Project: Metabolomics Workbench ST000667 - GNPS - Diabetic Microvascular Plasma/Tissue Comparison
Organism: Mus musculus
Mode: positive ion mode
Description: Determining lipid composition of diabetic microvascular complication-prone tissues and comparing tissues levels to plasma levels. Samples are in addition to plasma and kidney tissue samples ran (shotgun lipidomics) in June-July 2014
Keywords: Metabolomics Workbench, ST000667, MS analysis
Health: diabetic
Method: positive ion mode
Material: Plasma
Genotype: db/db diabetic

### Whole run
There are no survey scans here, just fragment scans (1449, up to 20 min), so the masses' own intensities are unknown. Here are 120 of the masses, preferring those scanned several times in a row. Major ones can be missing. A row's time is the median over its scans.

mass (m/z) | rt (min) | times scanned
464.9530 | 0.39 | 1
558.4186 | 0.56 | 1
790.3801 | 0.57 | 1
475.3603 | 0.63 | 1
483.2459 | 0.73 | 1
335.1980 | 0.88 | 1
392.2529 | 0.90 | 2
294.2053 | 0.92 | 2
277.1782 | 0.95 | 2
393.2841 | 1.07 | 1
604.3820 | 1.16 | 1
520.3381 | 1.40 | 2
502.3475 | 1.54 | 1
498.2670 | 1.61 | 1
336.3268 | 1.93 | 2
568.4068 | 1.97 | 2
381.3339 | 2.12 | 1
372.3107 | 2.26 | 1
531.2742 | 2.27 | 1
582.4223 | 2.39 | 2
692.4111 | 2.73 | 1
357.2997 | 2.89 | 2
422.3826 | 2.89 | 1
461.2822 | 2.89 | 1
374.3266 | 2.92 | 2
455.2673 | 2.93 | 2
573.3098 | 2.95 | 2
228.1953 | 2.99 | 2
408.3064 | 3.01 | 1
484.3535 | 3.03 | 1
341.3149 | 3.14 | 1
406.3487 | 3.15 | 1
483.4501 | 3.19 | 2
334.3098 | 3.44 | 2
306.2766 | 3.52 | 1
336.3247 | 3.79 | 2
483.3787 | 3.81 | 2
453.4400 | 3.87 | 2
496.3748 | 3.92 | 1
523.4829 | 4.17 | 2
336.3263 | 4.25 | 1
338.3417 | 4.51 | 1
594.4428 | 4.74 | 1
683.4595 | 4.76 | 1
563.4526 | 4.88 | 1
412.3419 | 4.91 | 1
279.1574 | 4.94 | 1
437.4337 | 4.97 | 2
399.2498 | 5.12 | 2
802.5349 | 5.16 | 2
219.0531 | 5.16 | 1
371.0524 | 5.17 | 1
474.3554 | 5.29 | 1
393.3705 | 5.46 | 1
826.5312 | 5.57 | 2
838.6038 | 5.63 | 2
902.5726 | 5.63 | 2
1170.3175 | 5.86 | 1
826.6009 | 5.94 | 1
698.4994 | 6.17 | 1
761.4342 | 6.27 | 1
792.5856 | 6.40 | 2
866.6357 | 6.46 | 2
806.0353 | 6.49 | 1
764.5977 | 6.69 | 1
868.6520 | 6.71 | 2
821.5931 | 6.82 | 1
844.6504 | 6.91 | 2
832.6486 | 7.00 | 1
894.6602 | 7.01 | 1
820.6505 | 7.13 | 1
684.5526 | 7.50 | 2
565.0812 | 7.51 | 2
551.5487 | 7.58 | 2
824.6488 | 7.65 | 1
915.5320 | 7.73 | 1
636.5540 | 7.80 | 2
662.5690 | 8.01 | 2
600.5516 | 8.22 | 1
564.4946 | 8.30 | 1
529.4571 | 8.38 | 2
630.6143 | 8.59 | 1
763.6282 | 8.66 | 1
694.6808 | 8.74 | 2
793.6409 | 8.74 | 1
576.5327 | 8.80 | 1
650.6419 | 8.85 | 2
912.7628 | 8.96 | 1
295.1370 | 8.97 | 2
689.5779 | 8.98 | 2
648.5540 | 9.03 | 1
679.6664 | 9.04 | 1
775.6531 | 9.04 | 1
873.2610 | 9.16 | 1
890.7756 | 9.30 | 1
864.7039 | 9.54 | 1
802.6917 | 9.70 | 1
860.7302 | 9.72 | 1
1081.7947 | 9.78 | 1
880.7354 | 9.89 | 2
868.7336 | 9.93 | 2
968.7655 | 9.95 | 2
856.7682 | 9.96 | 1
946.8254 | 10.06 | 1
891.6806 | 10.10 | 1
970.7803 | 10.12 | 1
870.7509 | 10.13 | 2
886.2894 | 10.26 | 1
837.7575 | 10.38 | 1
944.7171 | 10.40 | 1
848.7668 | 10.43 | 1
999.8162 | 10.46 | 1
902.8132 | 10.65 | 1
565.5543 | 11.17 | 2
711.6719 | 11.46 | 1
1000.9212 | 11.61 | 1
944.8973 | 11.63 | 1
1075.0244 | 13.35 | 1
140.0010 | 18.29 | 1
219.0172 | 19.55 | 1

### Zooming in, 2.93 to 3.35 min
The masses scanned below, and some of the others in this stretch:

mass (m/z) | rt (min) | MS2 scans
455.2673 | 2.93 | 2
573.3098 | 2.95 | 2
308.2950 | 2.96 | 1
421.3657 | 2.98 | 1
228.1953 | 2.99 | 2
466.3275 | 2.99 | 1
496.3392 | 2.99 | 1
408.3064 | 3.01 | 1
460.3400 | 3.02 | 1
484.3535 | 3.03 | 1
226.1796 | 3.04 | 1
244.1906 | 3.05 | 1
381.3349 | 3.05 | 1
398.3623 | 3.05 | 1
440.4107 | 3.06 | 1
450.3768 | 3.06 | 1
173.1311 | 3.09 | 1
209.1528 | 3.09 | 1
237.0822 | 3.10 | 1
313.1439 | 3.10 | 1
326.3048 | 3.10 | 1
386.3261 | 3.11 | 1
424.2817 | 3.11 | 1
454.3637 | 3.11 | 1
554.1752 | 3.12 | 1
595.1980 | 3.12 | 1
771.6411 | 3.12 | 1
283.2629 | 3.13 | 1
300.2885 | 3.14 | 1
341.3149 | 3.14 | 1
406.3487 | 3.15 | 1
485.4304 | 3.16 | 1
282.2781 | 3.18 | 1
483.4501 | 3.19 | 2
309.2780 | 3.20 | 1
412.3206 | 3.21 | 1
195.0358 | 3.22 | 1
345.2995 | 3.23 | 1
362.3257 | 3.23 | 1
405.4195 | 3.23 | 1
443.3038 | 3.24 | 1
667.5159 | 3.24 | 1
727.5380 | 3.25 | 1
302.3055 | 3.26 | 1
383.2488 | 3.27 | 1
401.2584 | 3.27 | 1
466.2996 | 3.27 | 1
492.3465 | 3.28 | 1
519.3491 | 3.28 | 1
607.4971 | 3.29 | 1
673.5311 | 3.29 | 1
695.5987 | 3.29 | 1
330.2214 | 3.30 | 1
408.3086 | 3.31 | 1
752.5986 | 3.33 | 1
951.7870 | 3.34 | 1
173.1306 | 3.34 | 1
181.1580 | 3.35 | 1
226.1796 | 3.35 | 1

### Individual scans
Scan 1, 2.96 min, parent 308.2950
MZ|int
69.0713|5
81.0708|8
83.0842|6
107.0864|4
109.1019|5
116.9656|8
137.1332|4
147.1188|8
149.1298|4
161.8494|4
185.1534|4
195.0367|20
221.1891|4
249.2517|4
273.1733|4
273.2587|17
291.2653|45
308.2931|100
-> Ion formula probably C20H38NO+. This scan alone may not settle the call.

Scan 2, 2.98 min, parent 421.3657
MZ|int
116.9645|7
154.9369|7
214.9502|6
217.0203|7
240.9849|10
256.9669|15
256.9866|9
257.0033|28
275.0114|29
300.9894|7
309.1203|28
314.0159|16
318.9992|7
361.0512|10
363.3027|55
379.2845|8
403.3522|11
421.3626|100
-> Ion formula probably C27H49O3+. This scan alone may not settle the call.

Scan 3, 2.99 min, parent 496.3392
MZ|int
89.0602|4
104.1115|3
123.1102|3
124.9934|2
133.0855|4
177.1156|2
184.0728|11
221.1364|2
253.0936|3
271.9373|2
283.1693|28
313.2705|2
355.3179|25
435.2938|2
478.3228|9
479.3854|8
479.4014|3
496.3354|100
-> Small ions: 89.0602 C4H9O2+.

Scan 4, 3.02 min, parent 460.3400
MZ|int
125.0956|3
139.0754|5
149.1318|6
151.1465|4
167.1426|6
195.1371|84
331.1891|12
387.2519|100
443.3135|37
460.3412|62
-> The ion is C28H46NO4+. Estimated probability 0.99.
Peak formulas, by exact mass: 460.3412 precursor | 443.3135 C28H43O4+ | 387.2519 C24H35O4+ | 331.1891 C20H27O4+ | 195.1371 C12H19O2+ | 167.1426 C11H19O+ | 149.1318 C11H17+ | 139.0754 C8H11O2+

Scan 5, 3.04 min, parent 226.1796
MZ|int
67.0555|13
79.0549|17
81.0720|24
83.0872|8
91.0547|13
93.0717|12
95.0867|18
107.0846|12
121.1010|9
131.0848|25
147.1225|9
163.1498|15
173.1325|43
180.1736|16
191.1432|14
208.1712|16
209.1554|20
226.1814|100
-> The ion is C13H24NO2+. This scan alone may not settle the call.

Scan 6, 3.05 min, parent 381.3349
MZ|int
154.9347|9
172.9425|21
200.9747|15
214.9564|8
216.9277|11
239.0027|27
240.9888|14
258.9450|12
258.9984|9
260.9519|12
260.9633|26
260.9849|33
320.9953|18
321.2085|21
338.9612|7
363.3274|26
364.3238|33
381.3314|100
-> Neutral losses: H2O to 363.3274.

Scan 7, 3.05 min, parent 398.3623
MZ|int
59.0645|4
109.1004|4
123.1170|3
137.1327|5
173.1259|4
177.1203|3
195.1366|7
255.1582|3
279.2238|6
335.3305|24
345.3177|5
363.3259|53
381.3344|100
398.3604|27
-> Ion formula probably C24H48NO3+. Another ion of the same compound would help confirm this. Estimated probability 0.82.
Peak formulas, by exact mass: 398.3604 precursor | 381.3344 C24H45O3+ | 363.3259 C24H43O2+ | 335.3305 C23H43O+ | 137.1327 C10H17+

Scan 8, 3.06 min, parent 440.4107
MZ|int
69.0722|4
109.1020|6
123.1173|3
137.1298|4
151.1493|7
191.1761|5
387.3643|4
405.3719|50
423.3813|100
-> Likely formula C27H50O3 ([M+NH4]+, ion C27H54NO3+). Estimated probability 0.93.
Possible structures for C27H50O3 [M+NH4]+ (probability): 3-docosylidene-5-(hydroxymethyl)oxolan-2-one, CCCCCCCCCCCCCCCCCCCCCC=C1CC(CO)OC1=O 5% | CCCCCCCCC=CCCCCCCCCCCCCC1C(=O)OC(C)C1O (in silico) 4% | 24-(oxetan-3-ylidene)tetracosanoic acid, O=C(O)CCCCCCCCCCCCCCCCCCCCCCC=C1COC1 3% | O=C1CCCCCCCCCCCCCCCCCCCCCC(=O)OCCCC1 (in silico) 3% | none of these 85%
Peak formulas, by exact mass: 423.3813 C27H51O3+ | 405.3719 C27H49O2+ | 387.3643 C27H47O+ | 109.1020 C8H13+

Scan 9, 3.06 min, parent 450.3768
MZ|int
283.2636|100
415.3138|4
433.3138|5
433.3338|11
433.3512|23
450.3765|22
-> Neutral losses: NH3 to 433.3512.

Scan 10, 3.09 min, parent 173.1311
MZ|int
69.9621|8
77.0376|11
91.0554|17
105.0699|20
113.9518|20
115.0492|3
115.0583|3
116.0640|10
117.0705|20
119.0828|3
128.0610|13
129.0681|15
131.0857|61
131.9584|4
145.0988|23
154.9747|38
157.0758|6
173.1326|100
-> Ion formula probably C13H17+. This scan alone may not settle the call.

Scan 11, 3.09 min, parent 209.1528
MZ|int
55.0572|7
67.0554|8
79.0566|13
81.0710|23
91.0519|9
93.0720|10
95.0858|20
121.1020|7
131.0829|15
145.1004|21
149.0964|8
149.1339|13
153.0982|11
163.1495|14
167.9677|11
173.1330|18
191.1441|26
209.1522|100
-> The ion is C13H21O2+. This scan alone may not settle the call.

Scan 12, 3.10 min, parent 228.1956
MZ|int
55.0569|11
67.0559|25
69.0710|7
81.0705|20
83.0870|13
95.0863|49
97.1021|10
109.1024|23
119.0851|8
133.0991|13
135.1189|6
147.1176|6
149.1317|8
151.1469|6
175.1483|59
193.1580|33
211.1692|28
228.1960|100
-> The ion is C13H26NO2+. Estimated probability 1.00. Likely class: Fatty Acyls.
Peak formulas, by exact mass: 228.1960 precursor | 211.1692 C13H23O2+ | 193.1580 C13H21O+ | 175.1483 C13H19+ | 149.1317 C11H17+ | 147.1176 C11H15+ | 119.0851 C9H11+ | 97.1021 C7H13+ | 95.0863 C7H11+ | 81.0705 C6H9+

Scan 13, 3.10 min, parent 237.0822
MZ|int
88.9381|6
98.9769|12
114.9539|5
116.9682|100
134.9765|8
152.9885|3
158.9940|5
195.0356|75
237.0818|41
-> Reads as inorganic or metal-containing ion. Estimated probability 0.93.

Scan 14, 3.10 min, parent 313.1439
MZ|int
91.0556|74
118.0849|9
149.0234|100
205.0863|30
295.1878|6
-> Likely Benzyl butyl phthalate, CCCCOC(=O)c1ccccc1C(=O)OCc1ccccc1 or a close isomer (C19H20O4, [M+H]+). Estimated probability 0.81. Likely class: Benzene and substituted derivatives.
Possible structures for C19H20O4 [M+H]+ (probability): Benzyl butyl phthalate, CCCCOC(=O)c1ccccc1C(=O)OCc1ccccc1 45% | none of these 55%
Peak formulas, by exact mass: 205.0863 C12H13O3+ | 149.0234 C8H5O3+

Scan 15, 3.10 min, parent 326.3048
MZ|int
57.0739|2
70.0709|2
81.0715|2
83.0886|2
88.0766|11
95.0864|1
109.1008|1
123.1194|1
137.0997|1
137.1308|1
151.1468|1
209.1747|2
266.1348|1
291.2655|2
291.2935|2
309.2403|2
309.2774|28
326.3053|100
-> The ion is C20H40NO2+. Estimated probability 0.99.
Possible structures for C20H39NO2 [M+H]+ (probability): N-(4-oxobutyl)hexadecanamide, CCCCCCCCCCCCCCCC(=O)NCCCC=O 8% | none of these 92%
Peak formulas, by exact mass: 326.3053 precursor | 309.2774 C20H37O2+ | 109.1008 C8H13+ | 95.0864 C7H11+ | 88.0766 C4H10NO+

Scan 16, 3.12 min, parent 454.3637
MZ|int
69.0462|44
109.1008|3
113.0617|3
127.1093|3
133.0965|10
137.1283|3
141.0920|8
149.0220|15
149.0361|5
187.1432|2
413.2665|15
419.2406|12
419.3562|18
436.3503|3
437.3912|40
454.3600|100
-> Small ions: 141.0920 C8H13O2+, 133.0965 C5H13N2O2+, 109.1008 C8H13+.

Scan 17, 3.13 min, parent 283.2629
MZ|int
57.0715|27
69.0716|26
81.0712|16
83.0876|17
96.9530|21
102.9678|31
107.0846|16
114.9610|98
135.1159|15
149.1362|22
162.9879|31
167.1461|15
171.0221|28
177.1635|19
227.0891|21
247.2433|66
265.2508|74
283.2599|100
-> Neutral losses: 2 H2O to 247.2433.

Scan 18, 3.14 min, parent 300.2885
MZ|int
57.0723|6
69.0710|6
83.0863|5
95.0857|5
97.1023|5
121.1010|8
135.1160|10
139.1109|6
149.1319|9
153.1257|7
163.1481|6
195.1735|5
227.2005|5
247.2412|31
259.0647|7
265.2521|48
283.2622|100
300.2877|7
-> The ion is C18H38NO2+. Estimated probability 1.00.
Peak formulas, by exact mass: 300.2877 precursor | 283.2622 C18H35O2+ | 265.2521 C18H33O+ | 247.2412 C18H31+ | 227.2005 C14H27O2+ | 163.1481 C12H19+ | 149.1319 C11H17+ | 139.1109 C9H15O+ | 135.1160 C10H15+ | 121.1010 C9H13+ | 97.1023 C7H13+ | 95.0857 C7H11+ | 83.0863 C6H11+

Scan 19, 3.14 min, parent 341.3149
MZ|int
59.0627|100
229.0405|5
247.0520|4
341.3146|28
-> The ion is C20H41N2O2+. Another ion of the same compound would help confirm this. Some main peaks are unassigned, so the spectrum may be mixed.

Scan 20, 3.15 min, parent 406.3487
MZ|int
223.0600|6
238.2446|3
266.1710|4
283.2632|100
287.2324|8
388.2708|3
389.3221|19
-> Ion formula probably C22H48NO5+.

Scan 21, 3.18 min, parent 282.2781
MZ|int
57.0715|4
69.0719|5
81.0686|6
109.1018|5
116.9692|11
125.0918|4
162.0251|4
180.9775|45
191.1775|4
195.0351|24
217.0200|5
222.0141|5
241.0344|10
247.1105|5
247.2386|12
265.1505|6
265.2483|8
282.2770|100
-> Ion formula probably C18H36NO+.

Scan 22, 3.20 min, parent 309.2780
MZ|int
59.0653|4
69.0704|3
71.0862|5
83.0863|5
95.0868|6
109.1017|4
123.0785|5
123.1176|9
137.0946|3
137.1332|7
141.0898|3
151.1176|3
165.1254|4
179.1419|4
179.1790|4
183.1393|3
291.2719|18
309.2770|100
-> The ion is C20H37O2+.

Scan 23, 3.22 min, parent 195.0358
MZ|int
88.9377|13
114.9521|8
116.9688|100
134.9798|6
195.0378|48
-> Reads as inorganic or metal-containing ion. Estimated probability 0.80.

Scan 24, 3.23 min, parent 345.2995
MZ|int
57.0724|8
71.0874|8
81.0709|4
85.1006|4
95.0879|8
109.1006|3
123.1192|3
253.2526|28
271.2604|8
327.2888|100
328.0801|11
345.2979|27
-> Tentatively the lipid MG 17:0 (C20H40O4, [M+H]+). Estimated probability 0.62.
Peak formulas, by exact mass: 345.2979 precursor | 327.2888 C20H39O3+ | 253.2526 C17H33O+ | 85.1006 C6H13+ | 81.0709 C6H9+

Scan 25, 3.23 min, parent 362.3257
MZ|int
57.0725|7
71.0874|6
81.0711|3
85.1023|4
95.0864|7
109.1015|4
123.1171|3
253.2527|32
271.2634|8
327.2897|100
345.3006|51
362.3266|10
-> Appears at about the same time as scan 24, and together they fit one molecule, C20H40O4, as [M+H]+ there and [M+NH4]+ here. Probably MG 17:0, C20H40O4, as [M+NH4]+. Estimated probability 0.83.
Peak formulas, by exact mass: 362.3266 precursor | 345.3006 C20H41O4+ | 327.2897 C20H39O3+ | 271.2634 C17H35O2+ | 253.2527 C17H33O+ | 95.0864 C7H11+

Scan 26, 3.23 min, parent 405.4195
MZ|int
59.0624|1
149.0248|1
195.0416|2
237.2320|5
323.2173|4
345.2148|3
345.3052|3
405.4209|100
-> Ion formula probably C27H53N2+.

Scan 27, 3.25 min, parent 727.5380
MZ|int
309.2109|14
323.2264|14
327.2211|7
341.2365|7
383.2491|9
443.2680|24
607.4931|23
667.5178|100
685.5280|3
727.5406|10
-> Neutral losses: C2H4O2 to 667.5178. Candidate ion formulas, none certain: C38H81O8P2+, score 0.24; C40H76N2O7P+, score 0.09.

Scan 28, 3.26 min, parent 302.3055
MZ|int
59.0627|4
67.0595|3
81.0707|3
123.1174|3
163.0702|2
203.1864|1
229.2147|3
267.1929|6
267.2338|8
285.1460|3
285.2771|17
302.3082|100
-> Small ions: 81.0707 C6H9+.

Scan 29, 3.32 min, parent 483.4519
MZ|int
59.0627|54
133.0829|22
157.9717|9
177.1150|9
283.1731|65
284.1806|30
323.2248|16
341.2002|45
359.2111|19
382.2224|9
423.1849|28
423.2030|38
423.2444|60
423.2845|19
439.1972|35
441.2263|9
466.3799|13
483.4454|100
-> Unassigned.

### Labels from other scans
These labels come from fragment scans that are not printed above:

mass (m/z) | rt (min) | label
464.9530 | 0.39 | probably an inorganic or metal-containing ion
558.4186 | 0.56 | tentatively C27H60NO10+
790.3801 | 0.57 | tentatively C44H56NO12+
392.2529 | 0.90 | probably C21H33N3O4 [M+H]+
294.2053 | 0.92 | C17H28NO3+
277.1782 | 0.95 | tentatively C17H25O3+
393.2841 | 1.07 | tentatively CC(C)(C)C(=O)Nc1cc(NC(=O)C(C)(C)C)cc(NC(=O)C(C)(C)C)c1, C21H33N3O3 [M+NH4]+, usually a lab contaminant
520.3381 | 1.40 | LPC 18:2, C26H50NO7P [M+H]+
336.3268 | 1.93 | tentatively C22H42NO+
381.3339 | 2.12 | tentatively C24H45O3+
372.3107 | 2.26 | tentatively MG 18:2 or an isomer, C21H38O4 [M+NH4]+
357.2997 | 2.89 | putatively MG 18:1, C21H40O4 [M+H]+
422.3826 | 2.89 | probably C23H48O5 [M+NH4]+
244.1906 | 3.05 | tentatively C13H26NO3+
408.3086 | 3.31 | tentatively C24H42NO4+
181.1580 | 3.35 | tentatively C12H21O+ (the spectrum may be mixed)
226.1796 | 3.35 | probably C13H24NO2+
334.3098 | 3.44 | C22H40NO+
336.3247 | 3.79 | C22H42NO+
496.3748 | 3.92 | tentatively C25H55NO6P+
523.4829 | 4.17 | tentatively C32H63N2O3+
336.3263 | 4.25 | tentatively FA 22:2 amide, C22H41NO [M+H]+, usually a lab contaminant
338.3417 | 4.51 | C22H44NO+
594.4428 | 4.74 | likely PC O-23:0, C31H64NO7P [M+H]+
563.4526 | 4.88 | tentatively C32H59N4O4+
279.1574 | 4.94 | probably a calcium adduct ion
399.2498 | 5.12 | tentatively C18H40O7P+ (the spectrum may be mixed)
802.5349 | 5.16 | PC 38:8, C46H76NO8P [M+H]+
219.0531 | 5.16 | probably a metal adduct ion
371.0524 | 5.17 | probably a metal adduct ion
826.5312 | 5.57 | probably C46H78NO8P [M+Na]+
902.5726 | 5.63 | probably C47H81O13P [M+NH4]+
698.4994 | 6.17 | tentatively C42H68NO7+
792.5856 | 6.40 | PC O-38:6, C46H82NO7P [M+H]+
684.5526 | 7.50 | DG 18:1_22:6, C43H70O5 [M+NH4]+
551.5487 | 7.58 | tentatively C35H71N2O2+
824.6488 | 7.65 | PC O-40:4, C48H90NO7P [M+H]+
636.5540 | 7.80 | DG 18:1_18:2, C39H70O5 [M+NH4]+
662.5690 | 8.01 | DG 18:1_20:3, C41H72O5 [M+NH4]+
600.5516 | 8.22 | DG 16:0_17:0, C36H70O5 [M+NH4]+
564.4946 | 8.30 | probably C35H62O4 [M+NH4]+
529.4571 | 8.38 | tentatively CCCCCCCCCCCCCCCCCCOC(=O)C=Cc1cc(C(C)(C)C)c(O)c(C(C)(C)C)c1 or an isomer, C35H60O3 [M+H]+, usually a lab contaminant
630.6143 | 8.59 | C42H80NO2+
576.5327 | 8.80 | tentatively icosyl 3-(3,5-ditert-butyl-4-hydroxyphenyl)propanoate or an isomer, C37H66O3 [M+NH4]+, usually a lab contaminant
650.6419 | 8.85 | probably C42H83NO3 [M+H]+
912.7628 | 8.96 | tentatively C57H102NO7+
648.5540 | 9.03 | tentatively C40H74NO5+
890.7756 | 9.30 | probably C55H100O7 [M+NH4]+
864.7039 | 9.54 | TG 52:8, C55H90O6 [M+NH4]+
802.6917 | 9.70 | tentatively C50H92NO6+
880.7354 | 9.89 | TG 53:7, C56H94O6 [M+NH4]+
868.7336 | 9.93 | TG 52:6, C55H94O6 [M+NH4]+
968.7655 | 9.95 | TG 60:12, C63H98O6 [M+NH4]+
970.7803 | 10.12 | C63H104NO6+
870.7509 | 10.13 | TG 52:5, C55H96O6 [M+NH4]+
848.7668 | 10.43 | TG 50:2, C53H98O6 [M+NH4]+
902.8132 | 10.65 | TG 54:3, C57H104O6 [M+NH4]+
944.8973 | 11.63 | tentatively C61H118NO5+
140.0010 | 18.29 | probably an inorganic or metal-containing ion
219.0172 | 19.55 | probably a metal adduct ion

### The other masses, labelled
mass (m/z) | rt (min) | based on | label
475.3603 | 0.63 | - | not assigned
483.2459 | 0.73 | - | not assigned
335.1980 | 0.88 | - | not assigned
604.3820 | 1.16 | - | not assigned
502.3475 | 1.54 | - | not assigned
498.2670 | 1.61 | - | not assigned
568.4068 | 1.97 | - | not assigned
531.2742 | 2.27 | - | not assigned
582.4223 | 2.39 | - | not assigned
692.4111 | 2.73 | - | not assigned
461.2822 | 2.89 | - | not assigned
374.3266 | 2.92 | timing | probably [M+NH4]+ of the molecule that gives 357.2997 (putatively MG 18:1)
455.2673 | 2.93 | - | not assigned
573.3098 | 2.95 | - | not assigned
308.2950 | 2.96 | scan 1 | tentatively C20H38NO+
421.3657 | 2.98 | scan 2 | tentatively C27H49O3+
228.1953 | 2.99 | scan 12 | C13H26NO2+
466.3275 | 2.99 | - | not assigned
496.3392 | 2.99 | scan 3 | not assigned
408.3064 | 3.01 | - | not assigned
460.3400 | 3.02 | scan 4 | C28H46NO4+
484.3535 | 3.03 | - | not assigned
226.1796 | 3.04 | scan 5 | probably C13H24NO2+
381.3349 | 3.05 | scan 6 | not assigned
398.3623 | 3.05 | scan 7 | tentatively C24H48NO3+
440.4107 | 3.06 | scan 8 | probably C27H50O3 [M+NH4]+
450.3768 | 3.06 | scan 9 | not assigned
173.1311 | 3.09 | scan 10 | tentatively C13H17+
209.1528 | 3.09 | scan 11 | probably C13H21O2+
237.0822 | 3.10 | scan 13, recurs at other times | probably an inorganic or metal-containing ion (perhaps background, or a peak's tail)
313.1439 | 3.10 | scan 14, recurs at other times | likely Benzyl butyl phthalate or an isomer, C19H20O4 [M+H]+, usually a lab contaminant (perhaps background, or a peak's tail)
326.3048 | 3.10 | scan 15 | C20H40NO2+
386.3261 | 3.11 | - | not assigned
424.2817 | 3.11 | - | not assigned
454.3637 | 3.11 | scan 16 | not assigned
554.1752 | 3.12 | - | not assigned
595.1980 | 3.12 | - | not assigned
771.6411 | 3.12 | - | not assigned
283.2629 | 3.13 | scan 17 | not assigned
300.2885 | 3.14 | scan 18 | C18H38NO2+
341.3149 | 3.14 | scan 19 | probably C20H41N2O2+ (the spectrum may be mixed)
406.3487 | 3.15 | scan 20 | tentatively C22H48NO5+
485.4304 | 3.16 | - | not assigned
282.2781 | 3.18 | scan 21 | tentatively C18H36NO+
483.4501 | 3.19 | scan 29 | not assigned
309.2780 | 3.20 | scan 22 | probably C20H37O2+
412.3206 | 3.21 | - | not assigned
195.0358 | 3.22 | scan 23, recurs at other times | probably an inorganic or metal-containing ion (perhaps background, or a peak's tail)
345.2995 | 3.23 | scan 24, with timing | probably [M+H]+ of the molecule that gives 362.3257 (likely MG 17:0)
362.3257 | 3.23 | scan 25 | likely MG 17:0, C20H40O4 [M+NH4]+
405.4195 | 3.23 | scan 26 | tentatively C27H53N2+
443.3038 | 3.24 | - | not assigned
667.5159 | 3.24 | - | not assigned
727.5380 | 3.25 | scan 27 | not assigned
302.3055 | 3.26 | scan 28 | not assigned
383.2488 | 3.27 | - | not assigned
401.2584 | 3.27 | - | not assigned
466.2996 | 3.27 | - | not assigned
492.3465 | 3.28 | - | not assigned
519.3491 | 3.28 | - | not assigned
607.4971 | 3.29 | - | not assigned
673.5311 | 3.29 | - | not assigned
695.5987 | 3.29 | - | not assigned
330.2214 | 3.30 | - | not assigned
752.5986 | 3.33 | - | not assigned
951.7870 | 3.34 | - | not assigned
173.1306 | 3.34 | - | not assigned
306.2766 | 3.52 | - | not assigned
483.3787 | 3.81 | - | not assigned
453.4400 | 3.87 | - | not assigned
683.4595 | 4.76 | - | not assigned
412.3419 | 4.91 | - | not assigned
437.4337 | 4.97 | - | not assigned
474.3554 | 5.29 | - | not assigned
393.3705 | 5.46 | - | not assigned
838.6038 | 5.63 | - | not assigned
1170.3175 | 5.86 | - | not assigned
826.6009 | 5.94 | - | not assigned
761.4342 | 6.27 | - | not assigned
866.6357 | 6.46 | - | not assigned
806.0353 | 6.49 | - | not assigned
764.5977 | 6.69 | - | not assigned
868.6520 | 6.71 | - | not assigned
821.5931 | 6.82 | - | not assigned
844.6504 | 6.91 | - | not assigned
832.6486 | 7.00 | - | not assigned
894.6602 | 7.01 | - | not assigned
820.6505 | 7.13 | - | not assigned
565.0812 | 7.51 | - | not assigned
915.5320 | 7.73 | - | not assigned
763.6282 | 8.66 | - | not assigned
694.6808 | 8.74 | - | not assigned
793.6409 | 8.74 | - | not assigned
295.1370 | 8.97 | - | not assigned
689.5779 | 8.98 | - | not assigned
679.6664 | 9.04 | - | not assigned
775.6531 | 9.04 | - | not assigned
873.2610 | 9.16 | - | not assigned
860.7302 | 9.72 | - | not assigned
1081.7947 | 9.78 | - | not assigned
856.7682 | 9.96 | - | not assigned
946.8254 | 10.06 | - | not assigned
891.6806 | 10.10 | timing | probably [M+K]+ of the molecule that gives 870.7509 (TG 52:5)
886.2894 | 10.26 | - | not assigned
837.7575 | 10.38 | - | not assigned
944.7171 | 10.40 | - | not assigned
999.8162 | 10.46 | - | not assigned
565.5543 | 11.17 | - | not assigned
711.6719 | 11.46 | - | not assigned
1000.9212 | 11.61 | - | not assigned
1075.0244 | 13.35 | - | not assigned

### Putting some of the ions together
- At 2.89 min, 2 masses probably come from one molecule, putatively MG 18:1 (C21H40O4): 357.2997 [M+H]+ and 374.3266 [M+NH4]+.
- At 3.23 min, 2 masses probably come from one molecule, likely MG 17:0 (C20H40O4): 362.3257 [M+NH4]+ and 345.2995 [M+H]+.
- At 10.13 min, 2 masses probably come from one molecule, TG 52:5 (C55H96O6): 870.7509 [M+NH4]+ and 891.6806 [M+K]+.